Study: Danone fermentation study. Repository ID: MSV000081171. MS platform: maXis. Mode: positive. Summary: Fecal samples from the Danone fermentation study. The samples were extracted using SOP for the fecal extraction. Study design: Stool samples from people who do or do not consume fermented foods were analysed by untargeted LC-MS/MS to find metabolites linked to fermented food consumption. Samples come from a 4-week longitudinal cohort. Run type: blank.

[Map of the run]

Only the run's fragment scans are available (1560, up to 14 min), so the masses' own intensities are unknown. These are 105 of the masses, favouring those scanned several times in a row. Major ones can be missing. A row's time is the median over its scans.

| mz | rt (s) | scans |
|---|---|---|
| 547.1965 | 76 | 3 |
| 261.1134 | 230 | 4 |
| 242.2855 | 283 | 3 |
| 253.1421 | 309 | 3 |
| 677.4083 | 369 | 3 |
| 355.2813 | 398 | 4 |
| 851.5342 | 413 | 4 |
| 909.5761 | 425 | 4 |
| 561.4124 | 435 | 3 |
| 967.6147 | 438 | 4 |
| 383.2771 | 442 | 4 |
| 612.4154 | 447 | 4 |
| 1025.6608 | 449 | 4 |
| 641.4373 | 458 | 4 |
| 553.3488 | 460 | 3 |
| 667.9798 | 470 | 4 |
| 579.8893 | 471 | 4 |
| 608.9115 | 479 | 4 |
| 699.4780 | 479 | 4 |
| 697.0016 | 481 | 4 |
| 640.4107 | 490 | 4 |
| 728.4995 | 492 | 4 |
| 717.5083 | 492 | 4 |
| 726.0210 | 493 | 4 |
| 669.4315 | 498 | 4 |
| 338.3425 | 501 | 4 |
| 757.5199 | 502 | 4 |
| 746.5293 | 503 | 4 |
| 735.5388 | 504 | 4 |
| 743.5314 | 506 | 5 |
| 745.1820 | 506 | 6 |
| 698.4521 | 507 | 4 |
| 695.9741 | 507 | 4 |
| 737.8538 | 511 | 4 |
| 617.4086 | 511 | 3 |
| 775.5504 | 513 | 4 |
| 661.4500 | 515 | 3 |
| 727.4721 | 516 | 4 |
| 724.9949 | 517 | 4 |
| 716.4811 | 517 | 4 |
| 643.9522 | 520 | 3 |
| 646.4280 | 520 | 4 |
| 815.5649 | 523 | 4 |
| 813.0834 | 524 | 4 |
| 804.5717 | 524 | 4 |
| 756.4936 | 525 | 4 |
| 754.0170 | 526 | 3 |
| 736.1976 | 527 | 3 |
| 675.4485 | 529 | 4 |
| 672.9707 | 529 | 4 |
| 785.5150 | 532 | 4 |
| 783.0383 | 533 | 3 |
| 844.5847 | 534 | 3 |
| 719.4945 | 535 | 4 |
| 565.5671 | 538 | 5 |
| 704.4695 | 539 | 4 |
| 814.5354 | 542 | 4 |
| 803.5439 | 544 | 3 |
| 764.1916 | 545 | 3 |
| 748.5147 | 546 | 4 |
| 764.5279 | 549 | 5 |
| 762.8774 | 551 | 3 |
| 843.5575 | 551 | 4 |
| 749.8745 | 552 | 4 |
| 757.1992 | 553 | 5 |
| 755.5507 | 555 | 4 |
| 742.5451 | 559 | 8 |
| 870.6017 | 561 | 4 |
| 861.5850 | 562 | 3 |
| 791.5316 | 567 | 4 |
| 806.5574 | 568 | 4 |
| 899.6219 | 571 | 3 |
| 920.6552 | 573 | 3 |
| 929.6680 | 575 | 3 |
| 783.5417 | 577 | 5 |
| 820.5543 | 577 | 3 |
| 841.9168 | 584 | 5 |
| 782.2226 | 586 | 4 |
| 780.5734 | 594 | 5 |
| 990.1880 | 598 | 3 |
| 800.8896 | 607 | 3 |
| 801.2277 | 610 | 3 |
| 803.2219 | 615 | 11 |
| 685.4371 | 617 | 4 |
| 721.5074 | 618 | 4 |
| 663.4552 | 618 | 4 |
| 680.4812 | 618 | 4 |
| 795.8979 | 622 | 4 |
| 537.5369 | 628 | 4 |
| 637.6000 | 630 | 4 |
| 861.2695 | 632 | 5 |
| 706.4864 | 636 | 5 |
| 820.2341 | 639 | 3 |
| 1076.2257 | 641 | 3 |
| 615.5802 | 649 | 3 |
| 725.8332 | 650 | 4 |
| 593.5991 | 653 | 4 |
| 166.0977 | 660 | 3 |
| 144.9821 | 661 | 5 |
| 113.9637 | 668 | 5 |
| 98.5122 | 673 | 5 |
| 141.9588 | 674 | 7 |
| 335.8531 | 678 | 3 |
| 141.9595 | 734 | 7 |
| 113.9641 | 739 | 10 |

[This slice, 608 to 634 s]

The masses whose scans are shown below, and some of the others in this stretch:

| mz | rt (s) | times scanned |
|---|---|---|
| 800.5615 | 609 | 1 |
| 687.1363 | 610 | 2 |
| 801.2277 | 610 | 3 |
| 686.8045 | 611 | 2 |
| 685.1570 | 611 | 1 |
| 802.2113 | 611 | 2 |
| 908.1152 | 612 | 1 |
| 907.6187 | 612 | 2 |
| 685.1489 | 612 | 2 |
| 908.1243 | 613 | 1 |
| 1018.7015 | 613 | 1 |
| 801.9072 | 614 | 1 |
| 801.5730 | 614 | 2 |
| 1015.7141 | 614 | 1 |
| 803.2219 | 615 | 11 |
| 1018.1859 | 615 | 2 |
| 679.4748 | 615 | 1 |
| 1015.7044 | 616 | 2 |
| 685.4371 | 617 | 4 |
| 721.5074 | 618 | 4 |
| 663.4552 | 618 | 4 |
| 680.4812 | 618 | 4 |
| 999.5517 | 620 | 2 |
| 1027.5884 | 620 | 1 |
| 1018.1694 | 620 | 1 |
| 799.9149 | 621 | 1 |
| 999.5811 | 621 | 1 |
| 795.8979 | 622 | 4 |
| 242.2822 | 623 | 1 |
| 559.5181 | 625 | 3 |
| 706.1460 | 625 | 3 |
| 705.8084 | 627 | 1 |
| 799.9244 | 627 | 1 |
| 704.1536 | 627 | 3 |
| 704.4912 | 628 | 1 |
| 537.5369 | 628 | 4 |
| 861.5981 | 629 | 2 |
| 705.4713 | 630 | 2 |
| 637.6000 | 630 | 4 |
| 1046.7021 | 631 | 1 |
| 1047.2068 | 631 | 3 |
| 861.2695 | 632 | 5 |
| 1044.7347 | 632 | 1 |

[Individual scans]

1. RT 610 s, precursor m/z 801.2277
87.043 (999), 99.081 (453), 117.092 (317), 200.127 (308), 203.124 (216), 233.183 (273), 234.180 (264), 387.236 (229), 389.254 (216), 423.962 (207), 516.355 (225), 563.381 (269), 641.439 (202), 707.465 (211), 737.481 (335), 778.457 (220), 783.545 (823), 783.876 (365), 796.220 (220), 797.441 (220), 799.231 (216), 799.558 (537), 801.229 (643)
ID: Fragments with one fitting formula: 117.092 C6H13O2+, 99.081 C6H11O+, 87.043 C4H7O2+.

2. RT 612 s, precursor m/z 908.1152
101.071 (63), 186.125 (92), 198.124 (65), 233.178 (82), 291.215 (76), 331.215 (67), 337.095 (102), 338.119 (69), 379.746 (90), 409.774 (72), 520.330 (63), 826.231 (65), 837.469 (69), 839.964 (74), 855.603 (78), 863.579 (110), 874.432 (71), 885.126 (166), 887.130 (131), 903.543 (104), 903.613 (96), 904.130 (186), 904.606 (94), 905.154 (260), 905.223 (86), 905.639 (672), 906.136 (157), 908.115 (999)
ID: Fragments with one fitting formula: 101.071 C4H9N2O+.

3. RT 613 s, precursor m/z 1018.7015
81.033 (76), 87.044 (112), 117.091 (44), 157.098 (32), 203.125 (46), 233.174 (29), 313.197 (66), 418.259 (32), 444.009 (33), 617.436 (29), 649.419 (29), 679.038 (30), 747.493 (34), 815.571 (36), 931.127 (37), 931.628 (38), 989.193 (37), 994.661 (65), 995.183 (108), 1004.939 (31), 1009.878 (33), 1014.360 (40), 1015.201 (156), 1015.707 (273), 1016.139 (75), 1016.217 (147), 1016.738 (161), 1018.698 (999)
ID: Fragments with one fitting formula: 117.091 C6H13O2+, 87.044 C4H7O2+.

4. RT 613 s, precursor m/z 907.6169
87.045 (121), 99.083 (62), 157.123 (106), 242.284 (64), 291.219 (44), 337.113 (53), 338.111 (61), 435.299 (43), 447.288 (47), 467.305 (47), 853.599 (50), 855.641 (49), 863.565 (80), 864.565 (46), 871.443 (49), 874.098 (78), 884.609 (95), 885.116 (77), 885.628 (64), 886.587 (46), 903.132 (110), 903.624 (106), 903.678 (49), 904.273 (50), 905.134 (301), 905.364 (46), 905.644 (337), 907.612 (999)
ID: Fragments with one fitting formula: 157.123 C9H17O2+, 87.045 C4H7O2+.

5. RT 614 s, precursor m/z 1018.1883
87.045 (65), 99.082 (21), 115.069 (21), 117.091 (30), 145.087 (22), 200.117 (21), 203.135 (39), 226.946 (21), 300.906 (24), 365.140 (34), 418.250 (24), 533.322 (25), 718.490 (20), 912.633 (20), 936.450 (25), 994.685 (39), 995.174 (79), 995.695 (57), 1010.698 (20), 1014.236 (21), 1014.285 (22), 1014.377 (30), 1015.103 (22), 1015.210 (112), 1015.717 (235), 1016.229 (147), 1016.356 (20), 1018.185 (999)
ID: Fragments with one fitting formula: 145.087 C7H13O3+, 117.091 C6H13O2+, 87.045 C4H7O2+.

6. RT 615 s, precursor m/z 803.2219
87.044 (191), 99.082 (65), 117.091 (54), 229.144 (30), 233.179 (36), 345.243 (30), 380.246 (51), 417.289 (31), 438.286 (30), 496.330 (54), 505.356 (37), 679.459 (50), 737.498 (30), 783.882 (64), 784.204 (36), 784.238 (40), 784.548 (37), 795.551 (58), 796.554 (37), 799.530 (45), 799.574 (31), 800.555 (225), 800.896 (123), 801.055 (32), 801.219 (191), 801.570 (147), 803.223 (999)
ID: Fragments with one fitting formula: 117.091 C6H13O2+, 87.044 C4H7O2+.

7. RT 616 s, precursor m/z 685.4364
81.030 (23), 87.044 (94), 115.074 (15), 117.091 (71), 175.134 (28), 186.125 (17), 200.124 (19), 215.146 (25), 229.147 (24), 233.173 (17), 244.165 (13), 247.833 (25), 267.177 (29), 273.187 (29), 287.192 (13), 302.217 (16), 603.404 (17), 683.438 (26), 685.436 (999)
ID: Best ion formula, uncertain: C42H63NaO4P+. This ion alone may not settle the call.

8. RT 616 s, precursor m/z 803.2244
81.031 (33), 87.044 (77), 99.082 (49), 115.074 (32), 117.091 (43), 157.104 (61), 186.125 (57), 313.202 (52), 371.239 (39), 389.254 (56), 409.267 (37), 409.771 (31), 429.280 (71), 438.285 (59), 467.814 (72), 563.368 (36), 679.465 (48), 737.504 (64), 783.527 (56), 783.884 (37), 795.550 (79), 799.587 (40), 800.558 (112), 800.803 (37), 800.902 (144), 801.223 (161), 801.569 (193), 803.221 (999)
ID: Fragments with one fitting formula: 117.091 C6H13O2+, 87.044 C4H7O2+.

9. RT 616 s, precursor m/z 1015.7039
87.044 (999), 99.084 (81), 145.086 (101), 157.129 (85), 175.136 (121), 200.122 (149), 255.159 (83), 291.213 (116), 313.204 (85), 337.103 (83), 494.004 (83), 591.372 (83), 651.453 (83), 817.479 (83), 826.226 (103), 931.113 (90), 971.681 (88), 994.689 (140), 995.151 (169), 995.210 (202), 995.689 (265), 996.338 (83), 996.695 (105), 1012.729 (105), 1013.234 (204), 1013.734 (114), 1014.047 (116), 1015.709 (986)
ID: Fragments with one fitting formula: 145.086 C7H13O3+, 87.044 C4H7O2+.

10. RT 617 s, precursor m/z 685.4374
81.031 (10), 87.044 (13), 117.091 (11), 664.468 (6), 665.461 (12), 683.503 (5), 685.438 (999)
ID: Best ion formula, uncertain: C42H63NaO4P+. This ion alone may not settle the call.

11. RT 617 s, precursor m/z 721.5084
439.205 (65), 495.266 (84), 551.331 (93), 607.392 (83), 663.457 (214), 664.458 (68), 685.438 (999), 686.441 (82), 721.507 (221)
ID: Best ion formula, uncertain: C44H70N2O4P+. This ion alone may not settle the call. Some main peaks are unassigned, so the spectrum may be mixed.

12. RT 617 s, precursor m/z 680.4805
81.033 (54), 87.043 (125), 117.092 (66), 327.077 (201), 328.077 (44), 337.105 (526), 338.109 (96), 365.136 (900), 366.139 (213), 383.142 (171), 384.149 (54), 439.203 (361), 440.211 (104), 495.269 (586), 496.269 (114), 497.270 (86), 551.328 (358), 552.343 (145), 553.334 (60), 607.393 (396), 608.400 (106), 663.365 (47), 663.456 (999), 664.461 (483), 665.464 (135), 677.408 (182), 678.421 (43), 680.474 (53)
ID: [M+NH4]+ of C42H63O4P, probably Tris(2,4-di-tert-butylphenyl)phosphate, CC(C)(C)c1ccc(OP(=O)(Oc2ccc(C(C)(C)C)cc2C(C)(C)C)Oc2ccc(C(C)(C)C)cc2C(C)(C)C)c(C(C)(C)C)c1. Likely class: Organic phosphoric acids and derivatives.
Structure candidates for C42H63O4P [M+NH4]+, most likely first: Tris(2,4-di-tert-butylphenyl)phosphate, CC(C)(C)c1ccc(OP(=O)(Oc2ccc(C(C)(C)C)cc2C(C)(C)C)Oc2ccc(C(C)(C)C)cc2C(C)(C)C)c(C(C)(C)C)c1 0.79; other 0.21
Annotated peaks: 680.474: precursor; 663.456: C42H64O4P+ loss of NH3; 608.400: C38H57O4P+•; 607.393: C38H56O4P+ loss of C4H11N; 551.328: C34H48O4P+ loss of C8H19N; 440.211: C26H33O4P+•; 439.203: C26H32O4P+; 383.142: C22H24O4P+; 327.077: C18H16O4P+; 81.033: C5H5O+

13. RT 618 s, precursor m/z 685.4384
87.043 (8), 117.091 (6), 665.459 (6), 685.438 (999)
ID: Comes out with scan 12, and together they fit one molecule, C42H63O4P, as [M+NH4]+ there and [M+Na]+ here. So this ion is probably C42H63NaO4P+.

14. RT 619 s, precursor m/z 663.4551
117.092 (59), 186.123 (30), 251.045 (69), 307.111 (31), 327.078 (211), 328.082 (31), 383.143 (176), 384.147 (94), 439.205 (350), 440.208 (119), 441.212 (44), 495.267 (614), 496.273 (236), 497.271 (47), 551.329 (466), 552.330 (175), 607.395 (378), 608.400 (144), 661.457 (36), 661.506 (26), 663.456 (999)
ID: Elutes with scan 12, and the two masses fit one molecule, C42H63O4P, as [M+NH4]+ there and [M+H]+ here. C42H63O4P, seen as [M+H]+. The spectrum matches Tris(2,4-di-tert-butylphenyl)phosphate, CC(C)(C)c1ccc(OP(=O)(Oc2ccc(C(C)(C)C)cc2C(C)(C)C)Oc2ccc(C(C)(C)C)cc2C(C)(C)C)c(C(C)(C)C)c1 (MSI level 2). Class: Organic acids and derivatives / Organic phosphoric acids and derivatives.
Annotated peaks: 663.456: precursor; 551.329: C34H48O4P+ loss of C8H16; 495.267: C30H40O4P+ loss of C12H24; 384.147: C22H25O4P+•

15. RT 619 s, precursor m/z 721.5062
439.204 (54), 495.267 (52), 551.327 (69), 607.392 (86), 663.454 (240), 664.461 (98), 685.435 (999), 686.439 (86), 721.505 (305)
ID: Best ion formula, uncertain: C44H70N2O4P+. This ion alone may not settle the call. Some main peaks are unassigned, so the spectrum may be mixed.

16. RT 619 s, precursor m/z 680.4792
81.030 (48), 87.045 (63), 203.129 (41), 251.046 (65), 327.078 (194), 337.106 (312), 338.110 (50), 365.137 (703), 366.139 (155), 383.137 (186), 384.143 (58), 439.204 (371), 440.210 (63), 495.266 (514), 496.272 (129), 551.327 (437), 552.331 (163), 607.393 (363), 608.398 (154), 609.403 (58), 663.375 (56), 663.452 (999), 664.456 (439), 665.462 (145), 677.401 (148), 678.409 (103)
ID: [M+NH4]+ of C42H63O4P, probably Tris(2,4-di-tert-butylphenyl)phosphate, CC(C)(C)c1ccc(OP(=O)(Oc2ccc(C(C)(C)C)cc2C(C)(C)C)Oc2ccc(C(C)(C)C)cc2C(C)(C)C)c(C(C)(C)C)c1. Likely class: Organic phosphoric acids and derivatives.
Structure candidates for C42H63O4P [M+NH4]+, most likely first: Tris(2,4-di-tert-butylphenyl)phosphate, CC(C)(C)c1ccc(OP(=O)(Oc2ccc(C(C)(C)C)cc2C(C)(C)C)Oc2ccc(C(C)(C)C)cc2C(C)(C)C)c(C(C)(C)C)c1 0.79; other 0.21
Annotated peaks: 663.452: C42H64O4P+ loss of NH3; 607.393: C38H56O4P+ loss of C4H11N; 551.327: C34H48O4P+ loss of C8H19N; 495.266: C30H40O4P+ loss of C12H27N; 439.204: C26H32O4P+; 327.078: C18H16O4P+; 251.046: C12H12O4P+

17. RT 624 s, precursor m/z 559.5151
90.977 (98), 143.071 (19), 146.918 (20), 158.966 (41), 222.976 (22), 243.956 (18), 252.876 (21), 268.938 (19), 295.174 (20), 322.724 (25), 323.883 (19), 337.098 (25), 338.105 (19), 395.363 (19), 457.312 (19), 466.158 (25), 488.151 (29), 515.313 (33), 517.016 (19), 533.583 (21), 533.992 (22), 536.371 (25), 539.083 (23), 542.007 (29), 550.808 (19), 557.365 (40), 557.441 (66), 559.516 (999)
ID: The ion is C34H68N2NaO2+. This ion alone may not settle the call.

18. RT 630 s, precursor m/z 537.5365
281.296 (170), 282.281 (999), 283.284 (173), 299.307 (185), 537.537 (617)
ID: The ion is C34H69N2O2+. A better scan would help confirm this.

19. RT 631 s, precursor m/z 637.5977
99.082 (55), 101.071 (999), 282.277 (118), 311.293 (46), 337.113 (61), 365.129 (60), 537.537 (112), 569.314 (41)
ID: Reads as inorganic or metal-containing ion. A better scan would help confirm this.

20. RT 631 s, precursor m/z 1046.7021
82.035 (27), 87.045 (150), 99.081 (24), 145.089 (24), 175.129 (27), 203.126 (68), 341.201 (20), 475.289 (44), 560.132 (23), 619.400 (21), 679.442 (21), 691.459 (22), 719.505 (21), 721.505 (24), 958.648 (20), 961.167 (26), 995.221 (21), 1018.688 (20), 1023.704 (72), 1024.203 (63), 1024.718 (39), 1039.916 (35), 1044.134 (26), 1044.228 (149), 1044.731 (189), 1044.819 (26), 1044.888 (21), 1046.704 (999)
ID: Fragments with one fitting formula: 99.081 C6H11O+, 87.045 C4H7O2+.

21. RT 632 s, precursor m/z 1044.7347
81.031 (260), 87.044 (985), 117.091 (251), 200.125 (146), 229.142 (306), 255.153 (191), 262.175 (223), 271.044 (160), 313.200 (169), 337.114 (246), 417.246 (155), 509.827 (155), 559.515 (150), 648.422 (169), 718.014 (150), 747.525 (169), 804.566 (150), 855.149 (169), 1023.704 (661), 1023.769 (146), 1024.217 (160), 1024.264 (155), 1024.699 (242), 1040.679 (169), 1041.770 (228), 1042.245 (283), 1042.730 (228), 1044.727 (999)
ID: Fragments with one fitting formula: 117.091 C6H13O2+, 87.044 C4H7O2+.

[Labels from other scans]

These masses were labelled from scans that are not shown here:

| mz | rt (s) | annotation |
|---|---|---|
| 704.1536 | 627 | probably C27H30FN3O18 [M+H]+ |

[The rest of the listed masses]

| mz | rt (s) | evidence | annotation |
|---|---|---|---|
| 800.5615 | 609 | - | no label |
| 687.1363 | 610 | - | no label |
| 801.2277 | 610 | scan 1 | no label |
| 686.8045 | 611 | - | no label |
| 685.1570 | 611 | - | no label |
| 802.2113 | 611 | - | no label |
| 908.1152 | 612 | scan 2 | no label |
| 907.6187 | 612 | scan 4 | no label |
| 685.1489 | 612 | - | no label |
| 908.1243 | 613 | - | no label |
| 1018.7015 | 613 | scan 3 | no label |
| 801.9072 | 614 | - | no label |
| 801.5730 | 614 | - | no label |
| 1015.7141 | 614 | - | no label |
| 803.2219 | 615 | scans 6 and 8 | no label |
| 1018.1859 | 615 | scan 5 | no label |
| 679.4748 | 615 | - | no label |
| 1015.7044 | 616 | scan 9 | no label |
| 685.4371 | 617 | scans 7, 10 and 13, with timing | probably [M+Na]+ of the molecule that gives 663.4552 (putatively Tris(2,4-di-tert-butylphenyl)phosphate), usually a lab contaminant |
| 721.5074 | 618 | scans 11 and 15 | tentatively C44H70N2O4P+ (the spectrum may be mixed) |
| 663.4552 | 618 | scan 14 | putatively Tris(2,4-di-tert-butylphenyl)phosphate, C42H63O4P [M+H]+, usually a lab contaminant |
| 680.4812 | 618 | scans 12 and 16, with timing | probably [M+NH4]+ of the molecule that gives 663.4552 (putatively Tris(2,4-di-tert-butylphenyl)phosphate), usually a lab contaminant |
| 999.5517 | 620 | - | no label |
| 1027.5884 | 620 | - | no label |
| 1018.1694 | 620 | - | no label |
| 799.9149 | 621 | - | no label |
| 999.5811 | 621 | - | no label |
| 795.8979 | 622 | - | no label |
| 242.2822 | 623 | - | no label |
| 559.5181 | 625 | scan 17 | probably C34H68N2NaO2+ |
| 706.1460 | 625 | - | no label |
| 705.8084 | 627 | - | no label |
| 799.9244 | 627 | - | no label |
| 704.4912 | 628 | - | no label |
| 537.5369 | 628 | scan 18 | probably C34H69N2O2+ |
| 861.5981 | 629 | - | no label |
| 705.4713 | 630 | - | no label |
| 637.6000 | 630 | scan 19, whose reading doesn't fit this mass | no label |
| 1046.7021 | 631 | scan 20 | no label |
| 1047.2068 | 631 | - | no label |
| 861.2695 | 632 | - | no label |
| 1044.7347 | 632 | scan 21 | no label |

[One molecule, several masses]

- At 618 s, 3 masses probably come from one molecule, putatively Tris(2,4-di-tert-butylphenyl)phosphate (C42H63O4P), usually a lab contaminant: 663.4552 [M+H]+, 685.4371 [M+Na]+ and 680.4812 [M+NH4]+.